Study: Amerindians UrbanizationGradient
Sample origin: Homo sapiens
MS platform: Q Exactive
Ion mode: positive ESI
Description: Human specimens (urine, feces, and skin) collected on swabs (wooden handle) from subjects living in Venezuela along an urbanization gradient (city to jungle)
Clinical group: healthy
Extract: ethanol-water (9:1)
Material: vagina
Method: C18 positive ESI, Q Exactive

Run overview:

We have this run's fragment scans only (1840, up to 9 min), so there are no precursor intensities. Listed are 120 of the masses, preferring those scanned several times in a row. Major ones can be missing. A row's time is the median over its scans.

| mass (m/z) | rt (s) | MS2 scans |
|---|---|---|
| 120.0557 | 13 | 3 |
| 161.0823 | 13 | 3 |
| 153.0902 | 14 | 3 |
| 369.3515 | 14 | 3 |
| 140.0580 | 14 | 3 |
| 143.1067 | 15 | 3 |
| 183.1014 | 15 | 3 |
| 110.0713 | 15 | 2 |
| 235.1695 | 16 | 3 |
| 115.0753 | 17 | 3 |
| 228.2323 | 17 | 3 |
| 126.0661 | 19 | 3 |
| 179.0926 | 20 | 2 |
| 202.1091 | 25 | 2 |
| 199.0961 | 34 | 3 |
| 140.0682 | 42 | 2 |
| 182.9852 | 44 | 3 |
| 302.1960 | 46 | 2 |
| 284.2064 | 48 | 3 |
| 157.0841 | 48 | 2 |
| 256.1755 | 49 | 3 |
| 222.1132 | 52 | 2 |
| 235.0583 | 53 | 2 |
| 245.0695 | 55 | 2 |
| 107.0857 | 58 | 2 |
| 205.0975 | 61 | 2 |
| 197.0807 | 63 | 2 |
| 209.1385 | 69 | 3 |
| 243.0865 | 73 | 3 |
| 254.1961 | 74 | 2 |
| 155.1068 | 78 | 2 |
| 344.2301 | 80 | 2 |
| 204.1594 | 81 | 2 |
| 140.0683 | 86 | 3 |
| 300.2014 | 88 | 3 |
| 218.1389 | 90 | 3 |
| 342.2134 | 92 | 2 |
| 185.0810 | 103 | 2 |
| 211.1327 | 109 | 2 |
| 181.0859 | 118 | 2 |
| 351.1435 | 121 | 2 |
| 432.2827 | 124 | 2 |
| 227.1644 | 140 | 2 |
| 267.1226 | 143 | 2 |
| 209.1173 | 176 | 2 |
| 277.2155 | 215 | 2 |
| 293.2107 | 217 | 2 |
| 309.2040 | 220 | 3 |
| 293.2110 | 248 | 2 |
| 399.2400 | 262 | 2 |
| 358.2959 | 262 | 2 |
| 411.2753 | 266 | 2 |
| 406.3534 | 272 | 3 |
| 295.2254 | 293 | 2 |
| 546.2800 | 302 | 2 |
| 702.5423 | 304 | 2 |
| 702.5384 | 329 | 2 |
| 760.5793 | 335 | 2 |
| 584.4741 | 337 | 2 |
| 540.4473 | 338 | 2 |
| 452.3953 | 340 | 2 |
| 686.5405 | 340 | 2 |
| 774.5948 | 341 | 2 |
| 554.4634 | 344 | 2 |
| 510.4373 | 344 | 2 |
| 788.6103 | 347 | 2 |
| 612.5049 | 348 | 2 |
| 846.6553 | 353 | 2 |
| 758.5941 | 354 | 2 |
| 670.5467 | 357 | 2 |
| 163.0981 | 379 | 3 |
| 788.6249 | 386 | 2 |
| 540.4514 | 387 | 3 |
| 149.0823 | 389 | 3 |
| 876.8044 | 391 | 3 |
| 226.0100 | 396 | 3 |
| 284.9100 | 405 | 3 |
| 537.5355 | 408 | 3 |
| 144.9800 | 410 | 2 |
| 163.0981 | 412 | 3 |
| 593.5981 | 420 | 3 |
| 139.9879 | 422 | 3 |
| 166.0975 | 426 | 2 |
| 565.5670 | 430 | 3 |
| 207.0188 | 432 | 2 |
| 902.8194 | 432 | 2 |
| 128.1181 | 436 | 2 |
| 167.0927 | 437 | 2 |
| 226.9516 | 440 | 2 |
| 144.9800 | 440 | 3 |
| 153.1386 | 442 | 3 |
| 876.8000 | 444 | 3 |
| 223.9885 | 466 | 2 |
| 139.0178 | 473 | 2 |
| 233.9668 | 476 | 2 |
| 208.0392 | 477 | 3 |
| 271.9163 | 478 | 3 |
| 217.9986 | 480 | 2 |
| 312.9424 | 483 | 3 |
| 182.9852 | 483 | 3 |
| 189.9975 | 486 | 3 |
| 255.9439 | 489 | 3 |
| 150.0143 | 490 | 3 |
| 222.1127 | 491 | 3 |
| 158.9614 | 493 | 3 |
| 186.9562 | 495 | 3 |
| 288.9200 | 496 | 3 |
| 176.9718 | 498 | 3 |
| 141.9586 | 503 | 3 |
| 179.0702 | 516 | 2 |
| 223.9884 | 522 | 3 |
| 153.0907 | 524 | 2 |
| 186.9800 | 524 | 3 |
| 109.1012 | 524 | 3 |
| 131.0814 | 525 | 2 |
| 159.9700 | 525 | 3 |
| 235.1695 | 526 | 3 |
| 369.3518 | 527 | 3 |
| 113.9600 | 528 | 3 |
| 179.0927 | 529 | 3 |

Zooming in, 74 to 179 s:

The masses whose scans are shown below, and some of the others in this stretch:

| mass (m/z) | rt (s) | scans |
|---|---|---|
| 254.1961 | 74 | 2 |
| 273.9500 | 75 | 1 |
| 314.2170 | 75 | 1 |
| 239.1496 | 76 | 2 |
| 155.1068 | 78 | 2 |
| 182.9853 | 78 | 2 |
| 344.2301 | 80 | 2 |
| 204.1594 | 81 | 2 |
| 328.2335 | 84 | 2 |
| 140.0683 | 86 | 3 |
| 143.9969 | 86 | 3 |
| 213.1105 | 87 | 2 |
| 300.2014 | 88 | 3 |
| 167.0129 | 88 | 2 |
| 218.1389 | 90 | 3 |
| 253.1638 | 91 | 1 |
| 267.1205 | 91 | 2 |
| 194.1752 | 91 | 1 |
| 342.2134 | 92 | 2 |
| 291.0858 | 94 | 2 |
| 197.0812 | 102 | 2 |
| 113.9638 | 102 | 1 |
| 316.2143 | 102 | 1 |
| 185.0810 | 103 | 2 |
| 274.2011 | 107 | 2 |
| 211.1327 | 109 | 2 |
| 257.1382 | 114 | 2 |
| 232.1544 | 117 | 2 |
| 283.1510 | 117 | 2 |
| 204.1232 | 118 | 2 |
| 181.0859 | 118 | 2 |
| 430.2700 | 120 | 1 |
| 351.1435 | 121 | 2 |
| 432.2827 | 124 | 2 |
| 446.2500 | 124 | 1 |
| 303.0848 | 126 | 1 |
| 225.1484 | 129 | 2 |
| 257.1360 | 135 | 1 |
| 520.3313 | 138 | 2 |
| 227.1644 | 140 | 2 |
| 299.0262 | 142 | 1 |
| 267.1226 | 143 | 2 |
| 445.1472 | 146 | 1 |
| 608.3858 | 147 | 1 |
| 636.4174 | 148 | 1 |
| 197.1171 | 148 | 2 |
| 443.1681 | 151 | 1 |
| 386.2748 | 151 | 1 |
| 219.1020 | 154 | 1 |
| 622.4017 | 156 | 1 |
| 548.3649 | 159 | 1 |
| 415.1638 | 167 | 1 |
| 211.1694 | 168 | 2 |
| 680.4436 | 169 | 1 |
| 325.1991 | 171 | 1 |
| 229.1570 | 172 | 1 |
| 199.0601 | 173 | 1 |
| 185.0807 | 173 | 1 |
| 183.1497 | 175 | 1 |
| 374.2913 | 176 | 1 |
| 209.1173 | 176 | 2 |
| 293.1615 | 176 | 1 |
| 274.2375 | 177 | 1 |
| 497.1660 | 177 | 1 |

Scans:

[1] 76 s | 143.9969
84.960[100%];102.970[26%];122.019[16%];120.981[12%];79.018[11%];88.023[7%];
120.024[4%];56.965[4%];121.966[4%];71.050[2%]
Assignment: Reads as inorganic or metal-containing ion. Confidence 0.80.

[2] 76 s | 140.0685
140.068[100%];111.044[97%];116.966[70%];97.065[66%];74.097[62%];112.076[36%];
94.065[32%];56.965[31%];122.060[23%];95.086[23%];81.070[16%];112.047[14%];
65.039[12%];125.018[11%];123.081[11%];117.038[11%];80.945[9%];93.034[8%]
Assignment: Not annotated.

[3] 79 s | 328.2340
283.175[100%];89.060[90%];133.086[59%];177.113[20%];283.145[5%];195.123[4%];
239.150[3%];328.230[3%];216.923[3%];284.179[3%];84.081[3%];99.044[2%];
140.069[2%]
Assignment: [M+NH4]+ of C14H30O7; best candidate, uncertain: CCOCCOCCOCCOCCOCCOCCO. Confidence 0.63.
Annotated peaks: 89.060 = C4H9O2+ | 133.086 = C6H13O3+ | 177.113 = C8H17O4+ | 195.123 = C8H19O5+ loss of C6H15NO2 | 283.175 = C12H27O7+ loss of C2H7N | 328.230 = C14H34NO7+ precursor
Candidates for C14H30O7 [M+NH4]+, with the chance of each: 0.63 CCOCCOCCOCCOCCOCCOCCO | 0.37 something else

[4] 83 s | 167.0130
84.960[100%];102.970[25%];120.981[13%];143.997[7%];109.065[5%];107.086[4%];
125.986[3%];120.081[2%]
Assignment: Reads as inorganic or metal-containing ion. Confidence 0.80.

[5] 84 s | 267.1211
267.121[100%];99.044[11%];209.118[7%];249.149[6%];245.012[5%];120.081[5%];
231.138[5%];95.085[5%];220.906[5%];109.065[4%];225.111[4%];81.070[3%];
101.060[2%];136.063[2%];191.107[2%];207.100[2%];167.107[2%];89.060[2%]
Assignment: Neutral losses: C2H2O to 225.111, C2H4O2 to 207.100. Fragments with one fitting formula: 120.081 C8H10N+, 109.065 C7H9O+, 95.085 C7H11+, 89.060 C4H9O2+, 81.070 C6H9+.

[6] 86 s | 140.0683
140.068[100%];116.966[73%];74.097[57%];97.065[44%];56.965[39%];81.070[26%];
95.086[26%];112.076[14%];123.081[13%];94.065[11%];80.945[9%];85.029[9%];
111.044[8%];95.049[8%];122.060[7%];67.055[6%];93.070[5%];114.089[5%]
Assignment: Best ion formula, uncertain: C5H11NNaO2+. This spectrum alone may not be enough to confirm it. Some main peaks are unassigned, so the spectrum may be mixed.

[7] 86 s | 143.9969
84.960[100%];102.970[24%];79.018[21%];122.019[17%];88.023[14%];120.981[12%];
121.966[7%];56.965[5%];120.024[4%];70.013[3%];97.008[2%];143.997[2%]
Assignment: Reads as inorganic or metal-containing ion. This scan alone may not settle the call. Confidence 0.78.

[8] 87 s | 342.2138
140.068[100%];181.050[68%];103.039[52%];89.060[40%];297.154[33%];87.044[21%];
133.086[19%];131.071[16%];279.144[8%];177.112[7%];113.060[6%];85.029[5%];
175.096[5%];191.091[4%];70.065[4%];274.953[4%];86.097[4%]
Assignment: C14H32NO8+; most likely C14H28O8 as [M+NH4]+. No structure assigned. Confidence 0.88.
Annotated peaks: 85.029 = C4H5O2+ | 87.044 = C4H7O2+ | 89.060 = C4H9O2+ | 103.039 = C4H7O3+ | 113.060 = C6H9O2+ | 131.071 = C6H11O3+ | 133.086 = C6H13O3+ | 175.096 = C8H15O4+ | 177.112 = C8H17O4+ loss of C6H15NO4 | 181.050 = C9H9O4+ | 279.144 = C12H23O7+ | 297.154 = C12H25O8+ loss of C2H7N

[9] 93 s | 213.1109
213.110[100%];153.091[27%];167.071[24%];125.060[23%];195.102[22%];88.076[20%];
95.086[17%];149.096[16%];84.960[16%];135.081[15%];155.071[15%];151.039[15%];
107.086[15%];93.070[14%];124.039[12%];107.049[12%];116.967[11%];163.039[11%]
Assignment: Neutral losses: H2O to 195.102. Fragments with one fitting formula: 155.071 C8H11O3+, 135.081 C9H11O+, 125.060 C7H9O2+, 107.086 C8H11+, 95.086 C7H11+, 93.070 C7H9+, 88.076 C4H10NO+.

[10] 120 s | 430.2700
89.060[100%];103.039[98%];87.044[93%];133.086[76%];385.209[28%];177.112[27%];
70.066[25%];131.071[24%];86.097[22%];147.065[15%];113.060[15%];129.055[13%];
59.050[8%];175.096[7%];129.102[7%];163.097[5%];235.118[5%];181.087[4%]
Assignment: Fragments with one fitting formula: 133.086 C6H13O3+, 131.071 C6H11O3+, 113.060 C6H9O2+, 103.039 C4H7O3+, 89.060 C4H9O2+, 87.044 C4H7O2+, 86.097 C5H12N+, 70.066 C4H8N+, 59.050 C3H7O+.

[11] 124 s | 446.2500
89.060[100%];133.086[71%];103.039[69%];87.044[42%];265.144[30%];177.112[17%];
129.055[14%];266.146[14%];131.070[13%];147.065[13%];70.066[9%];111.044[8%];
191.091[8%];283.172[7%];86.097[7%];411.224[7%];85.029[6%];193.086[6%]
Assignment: Fragments with one fitting formula: 103.039 C4H7O3+, 89.060 C4H9O2+, 87.044 C4H7O2+, 86.097 C5H12N+, 85.029 C4H5O2+, 70.066 C4H8N+. Candidate ion formulas, none certain: C20H36N3O8+ 0.30.

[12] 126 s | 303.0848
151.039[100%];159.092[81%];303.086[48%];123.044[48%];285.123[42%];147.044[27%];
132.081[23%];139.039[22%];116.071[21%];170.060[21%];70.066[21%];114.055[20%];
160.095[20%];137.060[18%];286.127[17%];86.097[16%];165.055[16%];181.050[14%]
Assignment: Fragments with one fitting formula: 132.081 C9H10N+, 116.071 C5H10NO2+, 114.055 C5H8NO2+, 86.097 C5H12N+, 70.066 C4H8N+.

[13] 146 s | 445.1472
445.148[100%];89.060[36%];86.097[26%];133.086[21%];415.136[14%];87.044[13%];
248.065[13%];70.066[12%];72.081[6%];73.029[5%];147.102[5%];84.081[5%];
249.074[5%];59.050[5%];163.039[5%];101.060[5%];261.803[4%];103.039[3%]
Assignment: Neutral losses: CH2O to 415.136. Fragments with one fitting formula: 147.102 C7H15O3+, 133.086 C6H13O3+, 103.039 C4H7O3+, 101.060 C5H9O2+, 89.060 C4H9O2+, 87.044 C4H7O2+, 86.097 C5H12N+, 84.081 C5H10N+, 73.029 C3H5O2+, 72.081 C4H10N+, 70.066 C4H8N+, 59.050 C3H7O+.

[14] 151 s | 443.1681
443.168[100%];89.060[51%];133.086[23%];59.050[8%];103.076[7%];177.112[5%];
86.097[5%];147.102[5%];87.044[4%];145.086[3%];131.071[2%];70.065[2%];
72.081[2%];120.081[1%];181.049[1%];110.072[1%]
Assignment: Tentatively Lyoniresinol, COc1cc(C2c3c(cc(OC)c(O)c3OC)CC(CO)C2CO)cc(OC)c1O or a related isomer (C22H28O8, [M+Na]+). Confidence 0.63.
Annotated peaks: 59.050 = C3H7O+ | 87.044 = C4H7O2+ | 89.060 = C4H9O2+ | 103.076 = C5H11O2+ | 133.086 = C6H13O3+ | 145.086 = C7H13O3+ | 147.102 = C7H15O3+ | 177.112 = C8H17O4+ | 443.168 = C22H28NaO8+ precursor
Candidates for C22H28O8 [M+Na]+, with the chance of each: 0.28 Lyoniresinol, COc1cc(C2c3c(cc(OC)c(O)c3OC)CC(CO)C2CO)cc(OC)c1O | 0.72 something else

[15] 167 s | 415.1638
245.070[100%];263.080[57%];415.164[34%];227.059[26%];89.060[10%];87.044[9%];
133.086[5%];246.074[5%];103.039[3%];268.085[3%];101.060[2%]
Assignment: Fragments with one fitting formula: 133.086 C6H13O3+, 89.060 C4H9O2+, 87.044 C4H7O2+. Candidate ion formulas, none certain: C17H27N4O6S+ 0.10.

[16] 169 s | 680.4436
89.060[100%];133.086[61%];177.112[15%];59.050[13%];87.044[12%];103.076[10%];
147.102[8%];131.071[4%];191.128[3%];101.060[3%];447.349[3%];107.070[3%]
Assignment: C30H66NO15+; most likely C30H62O15 as [M+NH4]+. No structure assigned. Confidence 0.86.
Annotated peaks: 59.050 = C3H7O+ | 87.044 = C4H7O2+ | 89.060 = C4H9O2+ | 103.076 = C5H11O2+ | 133.086 = C6H13O3+ | 147.102 = C7H15O3+ | 177.112 = C8H17O4+
Candidates for C30H62O15 [M+NH4]+, with the chance of each: 0.43 CCOCCOCCOCCOCCOCCOCCOCCOCCOCCOCCOCCOCCOCCOCCO | 0.17 OCCOCCOCCOCCOCCOCCOCCCCOCCOCCOCCOCCOCCOCCOCCO | 0.40 something else

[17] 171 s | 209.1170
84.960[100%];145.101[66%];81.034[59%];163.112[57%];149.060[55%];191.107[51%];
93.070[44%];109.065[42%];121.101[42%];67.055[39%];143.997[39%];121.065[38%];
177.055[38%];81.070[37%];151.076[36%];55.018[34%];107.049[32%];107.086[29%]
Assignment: Composition C12H17O3+; not identified further. Confidence 0.99.
Annotated peaks: 55.018 = C3H3O+ loss of C9H14O2 | 67.055 = C5H7+ loss of C7H10O3 | 81.034 = C5H5O+ loss of C7H12O2 | 81.070 = C6H9+ loss of C6H8O3 | 93.070 = C7H9+ loss of C5H8O3 | 107.049 = C7H7O+ loss of C5H10O2 | 107.086 = C8H11+ loss of C4H6O3 | 109.065 = C7H9O+ loss of C5H8O2 | 121.065 = C8H9O+ loss of C4H8O2 | 121.101 = C9H13+ loss of C3H4O3 | 145.101 = C11H13+ loss of CH2O2 + H2O | 149.060 = C9H9O2+ loss of C3H8O | 151.076 = C9H11O2+ loss of C3H6O | 163.112 = C11H15O+ loss of CH2O2 | 191.107 = C12H15O2+ loss of H2O

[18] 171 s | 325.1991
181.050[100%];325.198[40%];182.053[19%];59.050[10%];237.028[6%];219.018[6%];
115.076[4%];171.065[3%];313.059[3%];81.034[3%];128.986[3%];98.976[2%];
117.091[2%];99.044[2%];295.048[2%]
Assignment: Best ion formula, uncertain: C18H29O5+. This ion alone may not settle the call. Confidence 0.65.
Annotated peaks: 59.050 = C3H7O+ | 115.076 = C6H11O2+ | 181.050 = C9H9O4+ loss of C9H20O | 325.198 = C18H29O5+ precursor

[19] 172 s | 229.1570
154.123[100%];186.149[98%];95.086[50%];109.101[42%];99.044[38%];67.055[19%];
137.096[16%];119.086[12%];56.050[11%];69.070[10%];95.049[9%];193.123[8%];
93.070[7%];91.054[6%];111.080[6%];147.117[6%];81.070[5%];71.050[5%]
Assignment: Best ion formula, uncertain: C14H22NaO+. This ion alone may not settle the call. Some main peaks are unassigned, so the spectrum may be mixed.

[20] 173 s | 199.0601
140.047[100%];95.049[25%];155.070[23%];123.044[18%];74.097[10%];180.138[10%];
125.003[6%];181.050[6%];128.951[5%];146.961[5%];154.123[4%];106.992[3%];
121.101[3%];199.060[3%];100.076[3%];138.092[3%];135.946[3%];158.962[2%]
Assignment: C9H11O5+; most likely C9H10O5 as [M+H]+. No structure assigned. This scan alone may not settle the call. Confidence 0.93.
Annotated peaks: 95.049 = C6H7O+ loss of C3H4O4 | 123.044 = C7H7O2+ loss of C2H4O3 | 140.047 = C7H8O3+• | 155.070 = C8H11O3+ loss of CO2 | 181.050 = C9H9O4+ loss of H2O | 199.060 = C9H11O5+ precursor

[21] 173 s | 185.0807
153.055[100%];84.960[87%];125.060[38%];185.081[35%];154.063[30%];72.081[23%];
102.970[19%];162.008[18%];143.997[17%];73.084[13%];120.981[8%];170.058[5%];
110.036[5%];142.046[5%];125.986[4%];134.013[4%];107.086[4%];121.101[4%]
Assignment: C9H13O4+; most likely C9H12O4 as [M+H]+. No structure assigned.

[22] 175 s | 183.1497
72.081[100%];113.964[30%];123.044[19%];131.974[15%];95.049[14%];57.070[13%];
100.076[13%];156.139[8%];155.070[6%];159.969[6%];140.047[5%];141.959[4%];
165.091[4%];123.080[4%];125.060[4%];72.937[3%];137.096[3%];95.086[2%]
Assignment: Best ion formula, uncertain: C10H19N2O+. Confidence 0.89.
Annotated peaks: 57.070 = C4H9+ loss of C6H10N2O | 72.081 = C4H10N+ loss of C6H9NO | 95.049 = C6H7O+ loss of C4H12N2 | 100.076 = C5H10NO+ loss of C5H9N | 156.139 = C9H18NO+ loss of HCN

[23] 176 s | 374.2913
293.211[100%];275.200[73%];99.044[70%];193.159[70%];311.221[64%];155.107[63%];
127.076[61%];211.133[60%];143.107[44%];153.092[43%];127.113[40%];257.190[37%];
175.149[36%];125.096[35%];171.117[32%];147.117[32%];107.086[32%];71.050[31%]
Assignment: Best ion formula, uncertain: C20H40NO5+. This spectrum alone may not be enough to confirm it. Confidence 0.58.
Annotated peaks: 71.050 = C4H7O+ | 99.044 = C5H7O2+ | 107.086 = C8H11+ | 125.096 = C8H13O+ | 127.076 = C7H11O2+ | 127.113 = C8H15O+ | 143.107 = C8H15O2+ | 147.117 = C11H15+ | 153.092 = C9H13O2+ | 155.107 = C9H15O2+ | 171.117 = C13H15+ | 175.149 = C13H19+ | 193.159 = C13H21O+ | 257.190 = C18H25O+ | 275.200 = C18H27O2+ | 293.211 = C18H29O3+ | 311.221 = C18H31O4+

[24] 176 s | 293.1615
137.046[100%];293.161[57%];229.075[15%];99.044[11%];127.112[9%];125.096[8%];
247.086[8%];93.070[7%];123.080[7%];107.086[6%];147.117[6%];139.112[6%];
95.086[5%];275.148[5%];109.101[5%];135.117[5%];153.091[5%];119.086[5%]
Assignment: Candidate ion formulas, none certain: C14H21N4O3+ 0.58. If right, neutral C14H20N4O3, [M+H]+. Assuming C14H21N4O3+: fragments: 153.091 C9H13O2+, 147.117 C11H15+, 139.112 C9H15O+, 137.046 C5H5N4O+, 135.117 C10H15+, 127.112 C8H15O+, 125.096 C8H13O+, 123.080 C8H11O+, 119.086 C9H11+, 109.101 C8H13+, 107.086 C8H11+, 99.044 C5H7O2+, 95.086 C7H11+, 93.070 C7H9+.

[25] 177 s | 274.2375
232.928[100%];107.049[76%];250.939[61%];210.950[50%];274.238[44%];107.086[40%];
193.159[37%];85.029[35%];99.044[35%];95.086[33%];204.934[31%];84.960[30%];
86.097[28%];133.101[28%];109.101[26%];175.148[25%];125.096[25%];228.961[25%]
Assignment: Best ion formula, uncertain: C15H32NO3+. This ion alone may not settle the call. Confidence 0.74.
Annotated peaks: 85.029 = C4H5O2+ | 86.097 = C5H12N+ loss of C10H20O3 | 95.086 = C7H11+ | 99.044 = C5H7O2+ | 107.049 = C7H7O+ | 107.086 = C8H11+ | 109.101 = C8H13+ | 125.096 = C8H13O+ | 133.101 = C10H13+ | 175.148 = C13H19+ | 193.159 = C13H21O+ | 274.238 = C15H32NO3+ precursor

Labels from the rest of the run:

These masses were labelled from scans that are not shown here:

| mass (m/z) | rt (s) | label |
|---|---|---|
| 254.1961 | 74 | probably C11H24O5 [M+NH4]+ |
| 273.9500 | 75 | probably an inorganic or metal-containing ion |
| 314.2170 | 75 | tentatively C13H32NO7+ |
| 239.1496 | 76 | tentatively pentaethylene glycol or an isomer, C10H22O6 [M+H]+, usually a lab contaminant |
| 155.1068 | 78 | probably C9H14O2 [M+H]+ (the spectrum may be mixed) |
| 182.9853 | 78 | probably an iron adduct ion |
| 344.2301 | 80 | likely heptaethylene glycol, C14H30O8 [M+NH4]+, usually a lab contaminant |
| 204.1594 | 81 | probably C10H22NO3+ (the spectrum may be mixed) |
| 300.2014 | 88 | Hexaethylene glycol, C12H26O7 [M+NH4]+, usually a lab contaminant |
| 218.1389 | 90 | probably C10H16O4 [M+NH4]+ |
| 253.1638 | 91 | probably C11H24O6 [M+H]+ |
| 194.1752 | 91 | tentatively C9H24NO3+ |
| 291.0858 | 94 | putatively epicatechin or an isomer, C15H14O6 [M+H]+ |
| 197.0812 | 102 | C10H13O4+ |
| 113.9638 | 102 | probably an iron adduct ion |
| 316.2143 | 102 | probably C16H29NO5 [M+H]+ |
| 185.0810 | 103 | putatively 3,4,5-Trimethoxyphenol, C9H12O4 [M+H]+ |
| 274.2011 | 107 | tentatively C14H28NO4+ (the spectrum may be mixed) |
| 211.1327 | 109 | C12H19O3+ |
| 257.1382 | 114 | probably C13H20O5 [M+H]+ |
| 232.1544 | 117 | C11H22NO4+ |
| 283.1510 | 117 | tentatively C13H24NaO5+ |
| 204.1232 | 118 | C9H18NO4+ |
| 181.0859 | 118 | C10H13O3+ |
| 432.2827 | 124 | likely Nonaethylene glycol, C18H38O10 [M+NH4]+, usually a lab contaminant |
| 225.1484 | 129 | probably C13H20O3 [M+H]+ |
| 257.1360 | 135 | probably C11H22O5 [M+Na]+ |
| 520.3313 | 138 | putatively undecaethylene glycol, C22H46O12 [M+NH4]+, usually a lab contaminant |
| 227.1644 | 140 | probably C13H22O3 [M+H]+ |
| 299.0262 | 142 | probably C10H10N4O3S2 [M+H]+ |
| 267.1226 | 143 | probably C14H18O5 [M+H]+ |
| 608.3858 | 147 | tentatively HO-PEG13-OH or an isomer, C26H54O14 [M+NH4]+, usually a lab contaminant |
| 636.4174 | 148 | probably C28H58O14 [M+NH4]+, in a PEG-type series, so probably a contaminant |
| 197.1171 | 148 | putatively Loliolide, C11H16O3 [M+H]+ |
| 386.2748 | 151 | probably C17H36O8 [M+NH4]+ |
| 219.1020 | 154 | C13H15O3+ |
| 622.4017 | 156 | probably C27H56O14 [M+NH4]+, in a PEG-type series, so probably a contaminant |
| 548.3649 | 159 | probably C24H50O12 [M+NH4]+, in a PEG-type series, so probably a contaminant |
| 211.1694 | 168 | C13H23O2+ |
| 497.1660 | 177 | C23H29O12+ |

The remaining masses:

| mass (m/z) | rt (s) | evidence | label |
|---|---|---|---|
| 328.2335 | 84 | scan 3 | tentatively CCOCCOCCOCCOCCOCCOCCO, C14H30O7 [M+NH4]+, usually a lab contaminant |
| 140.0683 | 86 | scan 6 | tentatively C5H11NNaO2+ (the spectrum may be mixed) |
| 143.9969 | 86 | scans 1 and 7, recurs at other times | probably an inorganic or metal-containing ion (perhaps background, or a peak's tail) |
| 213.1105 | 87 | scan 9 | unknown |
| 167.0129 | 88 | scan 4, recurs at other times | probably an inorganic or metal-containing ion (perhaps background, or a peak's tail) |
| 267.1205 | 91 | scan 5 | unknown |
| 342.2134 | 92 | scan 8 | probably C14H28O8 [M+NH4]+ |
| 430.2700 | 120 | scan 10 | unknown |
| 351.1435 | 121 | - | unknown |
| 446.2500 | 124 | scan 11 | unknown |
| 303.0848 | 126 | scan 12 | unknown |
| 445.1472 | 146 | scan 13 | unknown |
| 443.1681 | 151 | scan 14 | tentatively Lyoniresinol or an isomer, C22H28O8 [M+Na]+ |
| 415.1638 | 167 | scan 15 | unknown |
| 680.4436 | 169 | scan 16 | probably C30H62O15 [M+NH4]+, in a PEG-type series, so probably a contaminant |
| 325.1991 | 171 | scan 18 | tentatively C18H29O5+ |
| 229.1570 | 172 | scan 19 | tentatively C14H22NaO+ (the spectrum may be mixed) |
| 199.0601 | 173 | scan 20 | probably C9H10O5 [M+H]+ |
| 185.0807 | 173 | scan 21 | probably C9H12O4 [M+H]+ |
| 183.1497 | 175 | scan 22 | tentatively C10H19N2O+ |
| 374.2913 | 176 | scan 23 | tentatively C20H40NO5+ |
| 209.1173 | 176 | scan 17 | C12H17O3+ |
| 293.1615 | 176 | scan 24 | unknown |
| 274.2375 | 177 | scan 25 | tentatively C15H32NO3+ |